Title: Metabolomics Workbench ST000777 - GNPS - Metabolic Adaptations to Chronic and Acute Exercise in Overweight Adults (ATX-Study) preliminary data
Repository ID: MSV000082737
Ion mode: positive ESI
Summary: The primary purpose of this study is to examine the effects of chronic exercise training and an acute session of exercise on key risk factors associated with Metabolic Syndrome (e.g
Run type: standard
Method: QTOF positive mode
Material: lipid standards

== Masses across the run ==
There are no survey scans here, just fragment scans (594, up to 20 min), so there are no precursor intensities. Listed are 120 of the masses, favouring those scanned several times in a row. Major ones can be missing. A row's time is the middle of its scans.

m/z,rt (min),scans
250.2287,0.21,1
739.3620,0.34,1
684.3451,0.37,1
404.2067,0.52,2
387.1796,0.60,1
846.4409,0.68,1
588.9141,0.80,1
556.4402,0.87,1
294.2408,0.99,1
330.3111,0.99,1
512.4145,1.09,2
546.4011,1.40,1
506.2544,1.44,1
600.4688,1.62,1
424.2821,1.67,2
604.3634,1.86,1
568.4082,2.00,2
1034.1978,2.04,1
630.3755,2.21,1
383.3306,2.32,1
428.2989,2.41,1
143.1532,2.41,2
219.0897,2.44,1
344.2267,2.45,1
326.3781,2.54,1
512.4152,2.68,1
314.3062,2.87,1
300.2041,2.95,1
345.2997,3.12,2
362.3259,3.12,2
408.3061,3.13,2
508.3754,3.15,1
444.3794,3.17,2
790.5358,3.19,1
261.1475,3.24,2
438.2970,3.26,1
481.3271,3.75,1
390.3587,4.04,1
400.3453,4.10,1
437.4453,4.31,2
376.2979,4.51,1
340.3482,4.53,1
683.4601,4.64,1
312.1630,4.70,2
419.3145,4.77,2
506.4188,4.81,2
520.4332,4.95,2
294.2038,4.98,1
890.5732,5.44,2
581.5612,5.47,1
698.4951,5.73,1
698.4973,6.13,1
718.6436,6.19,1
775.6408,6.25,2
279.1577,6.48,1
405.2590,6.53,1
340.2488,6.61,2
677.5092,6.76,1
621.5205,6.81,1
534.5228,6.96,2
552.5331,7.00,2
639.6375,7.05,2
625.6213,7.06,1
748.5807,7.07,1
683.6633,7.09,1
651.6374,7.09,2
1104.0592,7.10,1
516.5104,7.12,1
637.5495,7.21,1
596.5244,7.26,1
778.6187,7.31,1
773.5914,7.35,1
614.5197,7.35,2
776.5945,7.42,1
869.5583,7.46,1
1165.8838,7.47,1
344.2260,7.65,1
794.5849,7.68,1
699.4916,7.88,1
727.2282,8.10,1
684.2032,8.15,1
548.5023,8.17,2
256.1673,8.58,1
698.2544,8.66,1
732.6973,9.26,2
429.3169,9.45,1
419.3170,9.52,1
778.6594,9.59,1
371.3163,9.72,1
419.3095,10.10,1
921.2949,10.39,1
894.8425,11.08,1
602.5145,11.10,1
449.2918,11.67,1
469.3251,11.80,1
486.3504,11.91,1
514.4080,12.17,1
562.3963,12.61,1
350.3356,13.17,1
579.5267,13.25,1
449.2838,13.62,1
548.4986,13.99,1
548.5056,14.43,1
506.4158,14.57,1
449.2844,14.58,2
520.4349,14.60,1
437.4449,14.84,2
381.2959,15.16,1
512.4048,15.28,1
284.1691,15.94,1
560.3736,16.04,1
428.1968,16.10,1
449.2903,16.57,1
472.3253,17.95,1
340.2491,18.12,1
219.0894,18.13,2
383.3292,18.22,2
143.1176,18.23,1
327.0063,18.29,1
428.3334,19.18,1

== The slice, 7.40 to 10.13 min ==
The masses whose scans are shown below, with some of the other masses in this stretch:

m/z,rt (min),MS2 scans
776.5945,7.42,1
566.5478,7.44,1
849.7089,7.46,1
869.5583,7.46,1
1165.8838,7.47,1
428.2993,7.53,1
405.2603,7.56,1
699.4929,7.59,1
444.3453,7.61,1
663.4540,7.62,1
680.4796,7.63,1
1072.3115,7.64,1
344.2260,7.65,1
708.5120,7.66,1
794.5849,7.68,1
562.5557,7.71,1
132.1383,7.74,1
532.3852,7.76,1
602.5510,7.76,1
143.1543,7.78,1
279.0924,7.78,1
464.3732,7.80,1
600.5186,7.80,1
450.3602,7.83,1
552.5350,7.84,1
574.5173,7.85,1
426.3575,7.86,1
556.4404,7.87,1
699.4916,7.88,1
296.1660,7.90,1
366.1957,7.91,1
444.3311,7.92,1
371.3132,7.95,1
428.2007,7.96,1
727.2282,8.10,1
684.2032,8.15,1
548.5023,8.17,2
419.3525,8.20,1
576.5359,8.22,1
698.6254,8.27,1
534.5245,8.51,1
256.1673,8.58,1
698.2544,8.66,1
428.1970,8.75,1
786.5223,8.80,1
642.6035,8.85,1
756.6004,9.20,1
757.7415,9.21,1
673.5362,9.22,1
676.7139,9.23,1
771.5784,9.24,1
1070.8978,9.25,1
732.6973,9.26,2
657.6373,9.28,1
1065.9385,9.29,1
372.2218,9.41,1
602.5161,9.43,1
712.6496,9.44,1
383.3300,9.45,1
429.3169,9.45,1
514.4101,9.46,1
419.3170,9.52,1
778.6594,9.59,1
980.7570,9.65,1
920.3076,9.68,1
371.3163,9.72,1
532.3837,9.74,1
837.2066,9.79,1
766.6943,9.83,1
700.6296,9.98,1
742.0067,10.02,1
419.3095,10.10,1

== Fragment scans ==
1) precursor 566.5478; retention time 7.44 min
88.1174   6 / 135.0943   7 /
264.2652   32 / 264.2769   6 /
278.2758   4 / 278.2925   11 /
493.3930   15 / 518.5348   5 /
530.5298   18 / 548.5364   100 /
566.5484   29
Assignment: C36H72NO3+; most likely C36H71NO3 as [M+H]+. No structure assigned. Likely class: Sphingolipids. This scan alone may not settle the call.
Assigned peaks: m/z 566.5484 C36H72NO3+ (precursor) | m/z 548.5364 C36H70NO2+ | m/z 530.5298 C36H68NO+

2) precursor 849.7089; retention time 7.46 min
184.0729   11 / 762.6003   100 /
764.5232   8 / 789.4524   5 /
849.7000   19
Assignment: Best ion formula, uncertain: C47H98N2O8P+.
Assigned peaks: m/z 849.7000 C47H98N2O8P+ (precursor) | m/z 762.6003 C42H85NO8P+ | m/z 184.0729 C5H15NO4P+

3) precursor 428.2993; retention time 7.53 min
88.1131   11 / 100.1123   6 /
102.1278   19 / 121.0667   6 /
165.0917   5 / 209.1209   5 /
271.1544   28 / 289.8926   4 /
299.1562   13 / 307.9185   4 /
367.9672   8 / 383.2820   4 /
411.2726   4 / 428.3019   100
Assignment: Losses from the precursor: NH3 to 411.2726. Small ions: 102.1278 C6H16N+, 100.1123 C6H14N+, 88.1131 C5H14N+.

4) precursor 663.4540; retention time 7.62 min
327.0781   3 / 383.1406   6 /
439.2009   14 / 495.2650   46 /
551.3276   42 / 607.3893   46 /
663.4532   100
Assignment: C42H63O4P, seen as [M+H]+. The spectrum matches Tris(2,4-di-tert-butylphenyl)phosphate, CC(C)(C)c1ccc(OP(=O)(Oc2ccc(C(C)(C)C)cc2C(C)(C)C)Oc2ccc(C(C)(C)C)cc2C(C)(C)C)c(C(C)(C)C)c1 (MSI level 2).
Assigned peaks: m/z 663.4532 C42H64O4P+ (precursor) | m/z 607.3893 C38H56O4P+ | m/z 551.3276 C34H48O4P+ | m/z 495.2650 C30H40O4P+ | m/z 439.2009 C26H32O4P+ | m/z 383.1406 C22H24O4P+

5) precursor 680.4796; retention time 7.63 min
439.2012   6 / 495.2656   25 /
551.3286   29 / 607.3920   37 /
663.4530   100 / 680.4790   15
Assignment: Comes out with scan 4, and the two masses fit one molecule, C42H63O4P, as [M+H]+ there and [M+NH4]+ here. [M+NH4]+ of C42H63O4P, probably Tris(2,4-di-tert-butylphenyl)phosphate, CC(C)(C)c1ccc(OP(=O)(Oc2ccc(C(C)(C)C)cc2C(C)(C)C)Oc2ccc(C(C)(C)C)cc2C(C)(C)C)c(C(C)(C)C)c1. Likely class: Organic phosphoric acids and derivatives.
Assigned peaks: m/z 680.4790 C42H67NO4P+ (precursor) | m/z 663.4530 C42H64O4P+ | m/z 607.3920 C38H56O4P+ | m/z 551.3286 C34H48O4P+ | m/z 495.2656 C30H40O4P+ | m/z 439.2012 C26H32O4P+
Chance of each structure for C42H63O4P [M+NH4]+: Tris(2,4-di-tert-butylphenyl)phosphate, CC(C)(C)c1ccc(OP(=O)(Oc2ccc(C(C)(C)C)cc2C(C)(C)C)Oc2ccc(C(C)(C)C)cc2C(C)(C)C)c(C(C)(C)C)c1: 0.73 | tris(3,5-ditert-butylphenyl) phosphate, CC(C)(C)c1cc(OP(=O)(Oc2cc(C(C)(C)C)cc(C(C)(C)C)c2)Oc2cc(C(C)(C)C)cc(C(C)(C)C)c2)cc(C(C)(C)C)c1: 0.04 | none of these: 0.23

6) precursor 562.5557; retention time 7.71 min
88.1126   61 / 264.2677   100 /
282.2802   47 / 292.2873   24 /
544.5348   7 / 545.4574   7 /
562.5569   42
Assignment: Cer 18:1;O2/19:0, C37H73NO3, [M+H-H2O]+; ceramide by its class-specific fragments.
Assigned peaks: m/z 562.5569 C37H72NO2+ (precursor) | m/z 282.2802 C18H36NO+ | m/z 264.2677 C18H34N+ | m/z 88.1126 C5H14N+

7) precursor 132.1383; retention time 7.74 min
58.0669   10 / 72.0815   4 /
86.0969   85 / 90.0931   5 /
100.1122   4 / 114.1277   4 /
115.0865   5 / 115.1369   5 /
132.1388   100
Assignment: C7H18NO+; most likely C7H17NO as [M+H]+. No structure assigned. Likely class: Organonitrogen compounds.
Assigned peaks: m/z 132.1388 C7H18NO+ (precursor) | m/z 114.1277 C7H16N+ | m/z 100.1122 C6H14N+ | m/z 86.0969 C5H12N+ | m/z 72.0815 C4H10N+

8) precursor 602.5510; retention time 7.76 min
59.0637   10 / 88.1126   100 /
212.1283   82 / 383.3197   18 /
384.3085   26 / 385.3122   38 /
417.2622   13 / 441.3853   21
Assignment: Best ion formula, uncertain: C37H73NNaO3+. This ion alone may not settle the call.

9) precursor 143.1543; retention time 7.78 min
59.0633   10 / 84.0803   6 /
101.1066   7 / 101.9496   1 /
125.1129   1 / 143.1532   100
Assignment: C8H19N2+; most likely C8H18N2 as [M+H]+. No structure assigned. Likely class: Organonitrogen compounds.
Assigned peaks: m/z 143.1532 C8H19N2+ (precursor) | m/z 101.1066 C5H13N2+ | m/z 84.0803 C5H10N+
Chance of each structure for C8H18N2 [M+H]+: N,N'-di(propan-2-yl)ethene-1,2-diamine, CC(C)NC=CNC(C)C: 0.06 | N,N'-di(propan-2-yl)ethanimidamide, CC(=NC(C)C)NC(C)C: 0.06 | none of these: 0.88

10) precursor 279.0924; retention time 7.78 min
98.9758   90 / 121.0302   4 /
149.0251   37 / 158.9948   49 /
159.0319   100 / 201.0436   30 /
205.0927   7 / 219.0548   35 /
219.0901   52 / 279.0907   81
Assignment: Reads as metal adduct ion.

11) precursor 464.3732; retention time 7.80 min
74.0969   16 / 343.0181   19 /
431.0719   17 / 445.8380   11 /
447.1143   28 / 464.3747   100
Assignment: Best ion formula, uncertain: C28H50NO4+. This scan alone may not settle the call.

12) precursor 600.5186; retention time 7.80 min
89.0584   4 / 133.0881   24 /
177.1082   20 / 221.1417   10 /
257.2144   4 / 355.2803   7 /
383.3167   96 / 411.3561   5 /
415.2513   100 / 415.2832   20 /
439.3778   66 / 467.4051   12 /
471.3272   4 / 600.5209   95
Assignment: Ion formula C35H70NO6+; adduct and structure open. Likely class: Glycerolipids. This scan alone may not settle the call.
Assigned peaks: m/z 600.5209 C35H70NO6+ (precursor) | m/z 439.3778 C27H51O4+ | m/z 383.3167 C23H43O4+

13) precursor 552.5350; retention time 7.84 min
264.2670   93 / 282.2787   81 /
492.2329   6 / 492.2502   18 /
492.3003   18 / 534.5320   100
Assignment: Lipid: Cer 18:1;O2/17:0 (C35H69NO3, [M+H]+). Double-bond positions are not determined.
Assigned peaks: m/z 282.2787 C18H36NO+ | m/z 264.2670 C18H34N+

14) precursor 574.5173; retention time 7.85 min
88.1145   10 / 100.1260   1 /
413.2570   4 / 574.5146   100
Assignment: Elutes with scan 13, and the two masses fit one molecule, C35H69NO3, as [M+H]+ there and [M+Na]+ here. The ion is then C35H69NNaO3+.

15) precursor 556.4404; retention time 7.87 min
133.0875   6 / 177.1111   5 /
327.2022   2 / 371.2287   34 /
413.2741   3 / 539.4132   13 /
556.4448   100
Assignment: [M+NH4]+ of C28H58O9; a weak lead is Octaethylene glycol monododecyl ether, CCCCCCCCCCCCOCCOCCOCCOCCOCCOCCOCCOCCO or something close to it. Likely class: Organooxygen compounds.
Assigned peaks: m/z 556.4448 C28H62NO9+ (precursor) | m/z 539.4132 C28H59O9+ | m/z 413.2741 C19H41O9+ | m/z 371.2287 C16H35O9+ | m/z 327.2022 C14H31O8+ | m/z 177.1111 C8H17O4+
Chance of each structure for C28H58O9 [M+NH4]+: Octaethylene glycol monododecyl ether, CCCCCCCCCCCCOCCOCCOCCOCCOCCOCCOCCOCCO: 0.41 | none of these: 0.59

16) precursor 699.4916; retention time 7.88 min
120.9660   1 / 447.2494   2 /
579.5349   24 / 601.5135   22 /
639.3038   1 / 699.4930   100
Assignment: C37H73NaO8P+; most likely C37H73O8P as [M+Na]+. No structure assigned. Likely class: Glycerophospholipids.
Assigned peaks: m/z 699.4930 C37H73NaO8P+ (precursor) | m/z 601.5135 C37H70NaO4+ | m/z 579.5349 C35H72NaO4+

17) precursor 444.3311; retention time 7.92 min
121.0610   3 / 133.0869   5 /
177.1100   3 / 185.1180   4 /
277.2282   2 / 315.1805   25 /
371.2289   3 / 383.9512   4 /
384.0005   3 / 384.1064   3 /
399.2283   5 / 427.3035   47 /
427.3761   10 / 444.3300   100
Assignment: [M+NH4]+ of C24H42O6; best candidate, uncertain: CC(C)(C)CC(C)(C)c1ccc(OCCOCCOCCOCCOCCO)cc1. Likely class: Benzene and substituted derivatives. This scan alone may not settle the call.
Assigned peaks: m/z 444.3300 C24H46NO6+ (precursor) | m/z 427.3035 C24H43O6+ | m/z 315.1805 C16H27O6+ | m/z 185.1180 C10H17O3+
Chance of each structure for C24H42O6 [M+NH4]+: CC(C)(C)CC(C)(C)c1ccc(OCCOCCOCCOCCOCCO)cc1: 0.69 | CCCCCC(C)(C)c1ccc(OCCOCCOCCOCCOCCO)cc1: 0.03 | none of these: 0.28

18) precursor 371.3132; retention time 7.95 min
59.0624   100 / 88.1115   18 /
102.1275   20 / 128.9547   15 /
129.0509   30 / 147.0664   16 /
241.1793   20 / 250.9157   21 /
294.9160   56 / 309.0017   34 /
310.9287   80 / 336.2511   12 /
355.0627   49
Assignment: Small ions: 102.1275 C6H16N+, 88.1115 C5H14N+.

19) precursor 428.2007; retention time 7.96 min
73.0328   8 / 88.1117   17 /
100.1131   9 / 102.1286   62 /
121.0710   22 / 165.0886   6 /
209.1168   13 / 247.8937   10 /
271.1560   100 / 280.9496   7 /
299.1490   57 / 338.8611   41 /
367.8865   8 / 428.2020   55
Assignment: Small ions: 102.1286 C6H16N+, 100.1131 C6H14N+, 88.1117 C5H14N+.

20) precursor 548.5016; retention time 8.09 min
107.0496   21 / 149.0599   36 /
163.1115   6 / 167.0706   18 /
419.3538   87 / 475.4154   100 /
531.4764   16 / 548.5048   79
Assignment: Ion formula C35H66NO3+; adduct and structure open. Likely class: Fatty Acyls.
Assigned peaks: m/z 548.5048 C35H66NO3+ (precursor) | m/z 531.4764 C35H63O3+ | m/z 475.4154 C31H55O3+ | m/z 419.3538 C27H47O3+ | m/z 167.0706 C9H11O3+ | m/z 163.1115 C11H15O+ | m/z 149.0599 C9H9O2+ | m/z 107.0496 C7H7O+

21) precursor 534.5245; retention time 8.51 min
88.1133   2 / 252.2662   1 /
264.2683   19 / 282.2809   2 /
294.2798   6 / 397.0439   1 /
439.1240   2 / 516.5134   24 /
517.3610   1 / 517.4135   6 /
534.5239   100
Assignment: ceramide; Cer 18:1;O2/17:0; C35H69NO3; [M+H-H2O]+. Double-bond positions are not determined.
Assigned peaks: m/z 534.5239 C35H68NO2+ (precursor) | m/z 516.5134 C35H66NO+ | m/z 294.2798 C19H36NO+ | m/z 282.2809 C18H36NO+ | m/z 264.2683 C18H34N+ | m/z 88.1133 C5H14N+

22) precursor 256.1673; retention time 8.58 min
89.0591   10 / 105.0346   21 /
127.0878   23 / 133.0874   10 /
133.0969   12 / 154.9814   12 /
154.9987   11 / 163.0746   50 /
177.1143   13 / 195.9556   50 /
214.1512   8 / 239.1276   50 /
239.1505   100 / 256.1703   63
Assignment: Small ions: 133.0969 C5H13N2O2+, 127.0878 C6H11N2O+.

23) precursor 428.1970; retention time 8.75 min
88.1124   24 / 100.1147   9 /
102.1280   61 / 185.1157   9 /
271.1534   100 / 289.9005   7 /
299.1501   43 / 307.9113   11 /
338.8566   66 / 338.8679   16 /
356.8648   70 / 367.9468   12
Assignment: Small ions: 102.1280 C6H16N+, 88.1124 C5H14N+.

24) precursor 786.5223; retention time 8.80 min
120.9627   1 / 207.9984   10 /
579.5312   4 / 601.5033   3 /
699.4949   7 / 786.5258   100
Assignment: C40H78NNaO10P+; most likely C40H78NO10P as [M+Na]+. No structure assigned. Likely class: Glycerophospholipids.
Assigned peaks: m/z 786.5258 C40H78NNaO10P+ (precursor) | m/z 601.5033 C35H69O7+ | m/z 207.9984 C3H8NNaO6P+

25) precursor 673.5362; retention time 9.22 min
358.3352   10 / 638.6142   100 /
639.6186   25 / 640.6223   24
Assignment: Reads as inorganic or metal-containing ion.

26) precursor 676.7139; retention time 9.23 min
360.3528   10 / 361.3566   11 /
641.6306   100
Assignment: Reads as inorganic or metal-containing ion.

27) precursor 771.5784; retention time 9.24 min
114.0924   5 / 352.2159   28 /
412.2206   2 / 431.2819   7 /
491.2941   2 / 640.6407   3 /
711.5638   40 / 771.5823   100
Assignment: Losses from the precursor: C2H4O2 to 711.5638. Small ions: 114.0924 C6H12NO+.

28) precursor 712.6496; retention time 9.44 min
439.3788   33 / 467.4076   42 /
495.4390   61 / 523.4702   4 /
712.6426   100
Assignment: Best ion formula, uncertain: C43H86NO6+.
Assigned peaks: m/z 712.6426 C43H86NO6+ (precursor) | m/z 523.4702 C33H63O4+ | m/z 495.4390 C31H59O4+ | m/z 467.4076 C29H55O4+ | m/z 439.3788 C27H51O4+

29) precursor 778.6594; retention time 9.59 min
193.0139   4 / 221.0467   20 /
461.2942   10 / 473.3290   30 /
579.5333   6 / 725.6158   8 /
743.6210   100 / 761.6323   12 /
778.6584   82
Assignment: Losses from the precursor: NH3 to 761.6323, H2O + NH3 to 743.6210.

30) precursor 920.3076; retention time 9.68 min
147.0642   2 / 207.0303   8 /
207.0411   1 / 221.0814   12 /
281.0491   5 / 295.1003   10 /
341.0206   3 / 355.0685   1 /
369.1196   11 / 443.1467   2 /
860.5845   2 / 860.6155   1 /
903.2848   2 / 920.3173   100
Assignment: Reads as siloxane background ion.

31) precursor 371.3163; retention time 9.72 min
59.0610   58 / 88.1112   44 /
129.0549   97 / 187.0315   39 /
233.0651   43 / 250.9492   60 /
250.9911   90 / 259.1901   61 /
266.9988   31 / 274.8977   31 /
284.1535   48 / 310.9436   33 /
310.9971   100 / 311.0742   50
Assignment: Small ions: 88.1112 C5H14N+, 59.0610 C2H7N2+.

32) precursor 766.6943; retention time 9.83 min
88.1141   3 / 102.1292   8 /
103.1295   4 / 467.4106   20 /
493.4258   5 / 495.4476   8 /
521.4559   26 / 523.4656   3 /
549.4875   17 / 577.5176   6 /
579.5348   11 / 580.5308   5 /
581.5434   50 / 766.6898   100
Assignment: Ion formula C47H92NO6+; adduct and structure open. Likely class: Glycerolipids.
Assigned peaks: m/z 766.6898 C47H92NO6+ (precursor) | m/z 580.5308 C36H70NO4+ | m/z 579.5348 C37H71O4+ | m/z 577.5176 C37H69O4+ | m/z 549.4875 C35H65O4+ | m/z 521.4559 C33H61O4+ | m/z 493.4258 C31H57O4+ | m/z 467.4106 C29H55O4+

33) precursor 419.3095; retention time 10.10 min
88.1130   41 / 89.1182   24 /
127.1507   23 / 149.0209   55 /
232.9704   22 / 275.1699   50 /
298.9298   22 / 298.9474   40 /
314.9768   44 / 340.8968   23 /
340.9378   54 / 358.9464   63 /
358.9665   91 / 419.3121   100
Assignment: Small ions: 88.1130 C5H14N+.

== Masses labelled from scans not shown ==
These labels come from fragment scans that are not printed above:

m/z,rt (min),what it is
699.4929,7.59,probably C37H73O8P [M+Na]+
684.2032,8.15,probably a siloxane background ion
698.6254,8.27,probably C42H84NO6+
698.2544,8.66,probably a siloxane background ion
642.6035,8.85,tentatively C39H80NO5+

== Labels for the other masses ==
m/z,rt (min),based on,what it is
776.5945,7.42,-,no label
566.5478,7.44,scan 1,probably C36H71NO3 [M+H]+
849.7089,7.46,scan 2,tentatively C47H98N2O8P+
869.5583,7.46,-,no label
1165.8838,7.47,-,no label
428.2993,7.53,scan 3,no label
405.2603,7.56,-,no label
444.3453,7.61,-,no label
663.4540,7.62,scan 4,"putatively Tris(2,4-di-tert-butylphenyl)phosphate, C42H63O4P [M+H]+, usually a lab contaminant"
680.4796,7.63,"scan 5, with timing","probably [M+NH4]+ of the molecule that gives 663.4540 (putatively Tris(2,4-di-tert-butylphenyl)phosphate), usually a lab contaminant"
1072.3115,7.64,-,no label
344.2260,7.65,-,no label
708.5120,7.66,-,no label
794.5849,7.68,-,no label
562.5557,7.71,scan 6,"Cer 18:1;O2/19:0, C37H73NO3 [M+H-H2O]+"
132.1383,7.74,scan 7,probably C7H17NO [M+H]+
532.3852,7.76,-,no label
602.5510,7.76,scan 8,tentatively C37H73NNaO3+
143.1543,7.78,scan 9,probably C8H18N2 [M+H]+
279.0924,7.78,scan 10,probably a metal adduct ion
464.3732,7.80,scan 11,tentatively C28H50NO4+
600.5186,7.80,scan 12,probably C35H70NO6+
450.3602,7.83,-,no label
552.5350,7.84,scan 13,"Cer 18:1;O2/17:0, C35H69NO3 [M+H]+"
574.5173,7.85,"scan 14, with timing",probably [M+Na]+ of the molecule that gives 552.5350 (Cer 18:1;O2/17:0)
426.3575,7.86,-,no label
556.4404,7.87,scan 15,"tentatively Octaethylene glycol monododecyl ether or an isomer, C28H58O9 [M+NH4]+, usually a lab contaminant"
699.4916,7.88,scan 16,probably C37H73O8P [M+Na]+
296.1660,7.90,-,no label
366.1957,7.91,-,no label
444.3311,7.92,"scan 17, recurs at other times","tentatively CC(C)(C)CC(C)(C)c1ccc(OCCOCCOCCOCCOCCO)cc1, C24H42O6 [M+NH4]+, usually a lab contaminant (perhaps background, or a peak's tail)"
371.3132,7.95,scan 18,no label
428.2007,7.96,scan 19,no label
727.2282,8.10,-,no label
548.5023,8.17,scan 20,C35H66NO3+
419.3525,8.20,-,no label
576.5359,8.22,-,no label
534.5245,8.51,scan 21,"Cer 18:1;O2/17:0, C35H69NO3 [M+H-H2O]+"
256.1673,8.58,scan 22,no label
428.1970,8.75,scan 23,no label
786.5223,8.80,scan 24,probably C40H78NO10P [M+Na]+
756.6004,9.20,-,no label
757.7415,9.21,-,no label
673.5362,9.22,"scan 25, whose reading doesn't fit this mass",no label
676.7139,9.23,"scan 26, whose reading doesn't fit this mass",no label
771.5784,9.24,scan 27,no label
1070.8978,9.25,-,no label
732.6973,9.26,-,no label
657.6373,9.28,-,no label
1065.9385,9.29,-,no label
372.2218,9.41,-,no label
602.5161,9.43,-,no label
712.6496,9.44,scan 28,tentatively C43H86NO6+
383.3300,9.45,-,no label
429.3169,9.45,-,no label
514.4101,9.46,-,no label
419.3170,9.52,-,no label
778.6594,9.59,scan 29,no label
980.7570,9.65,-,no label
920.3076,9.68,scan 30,probably a siloxane background ion
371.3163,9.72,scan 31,no label
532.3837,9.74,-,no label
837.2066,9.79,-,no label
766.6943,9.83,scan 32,C47H92NO6+
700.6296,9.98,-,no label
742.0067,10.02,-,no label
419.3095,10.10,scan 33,no label

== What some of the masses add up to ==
- At 7.62 min, 2 masses probably come from one molecule, putatively Tris(2,4-di-tert-butylphenyl)phosphate (C42H63O4P), usually a lab contaminant: 663.4540 [M+H]+ and 680.4796 [M+NH4]+.
- At 7.84 min, 2 masses probably come from one molecule, Cer 18:1;O2/17:0 (C35H69NO3): 552.5350 [M+H]+ and 574.5173 [M+Na]+.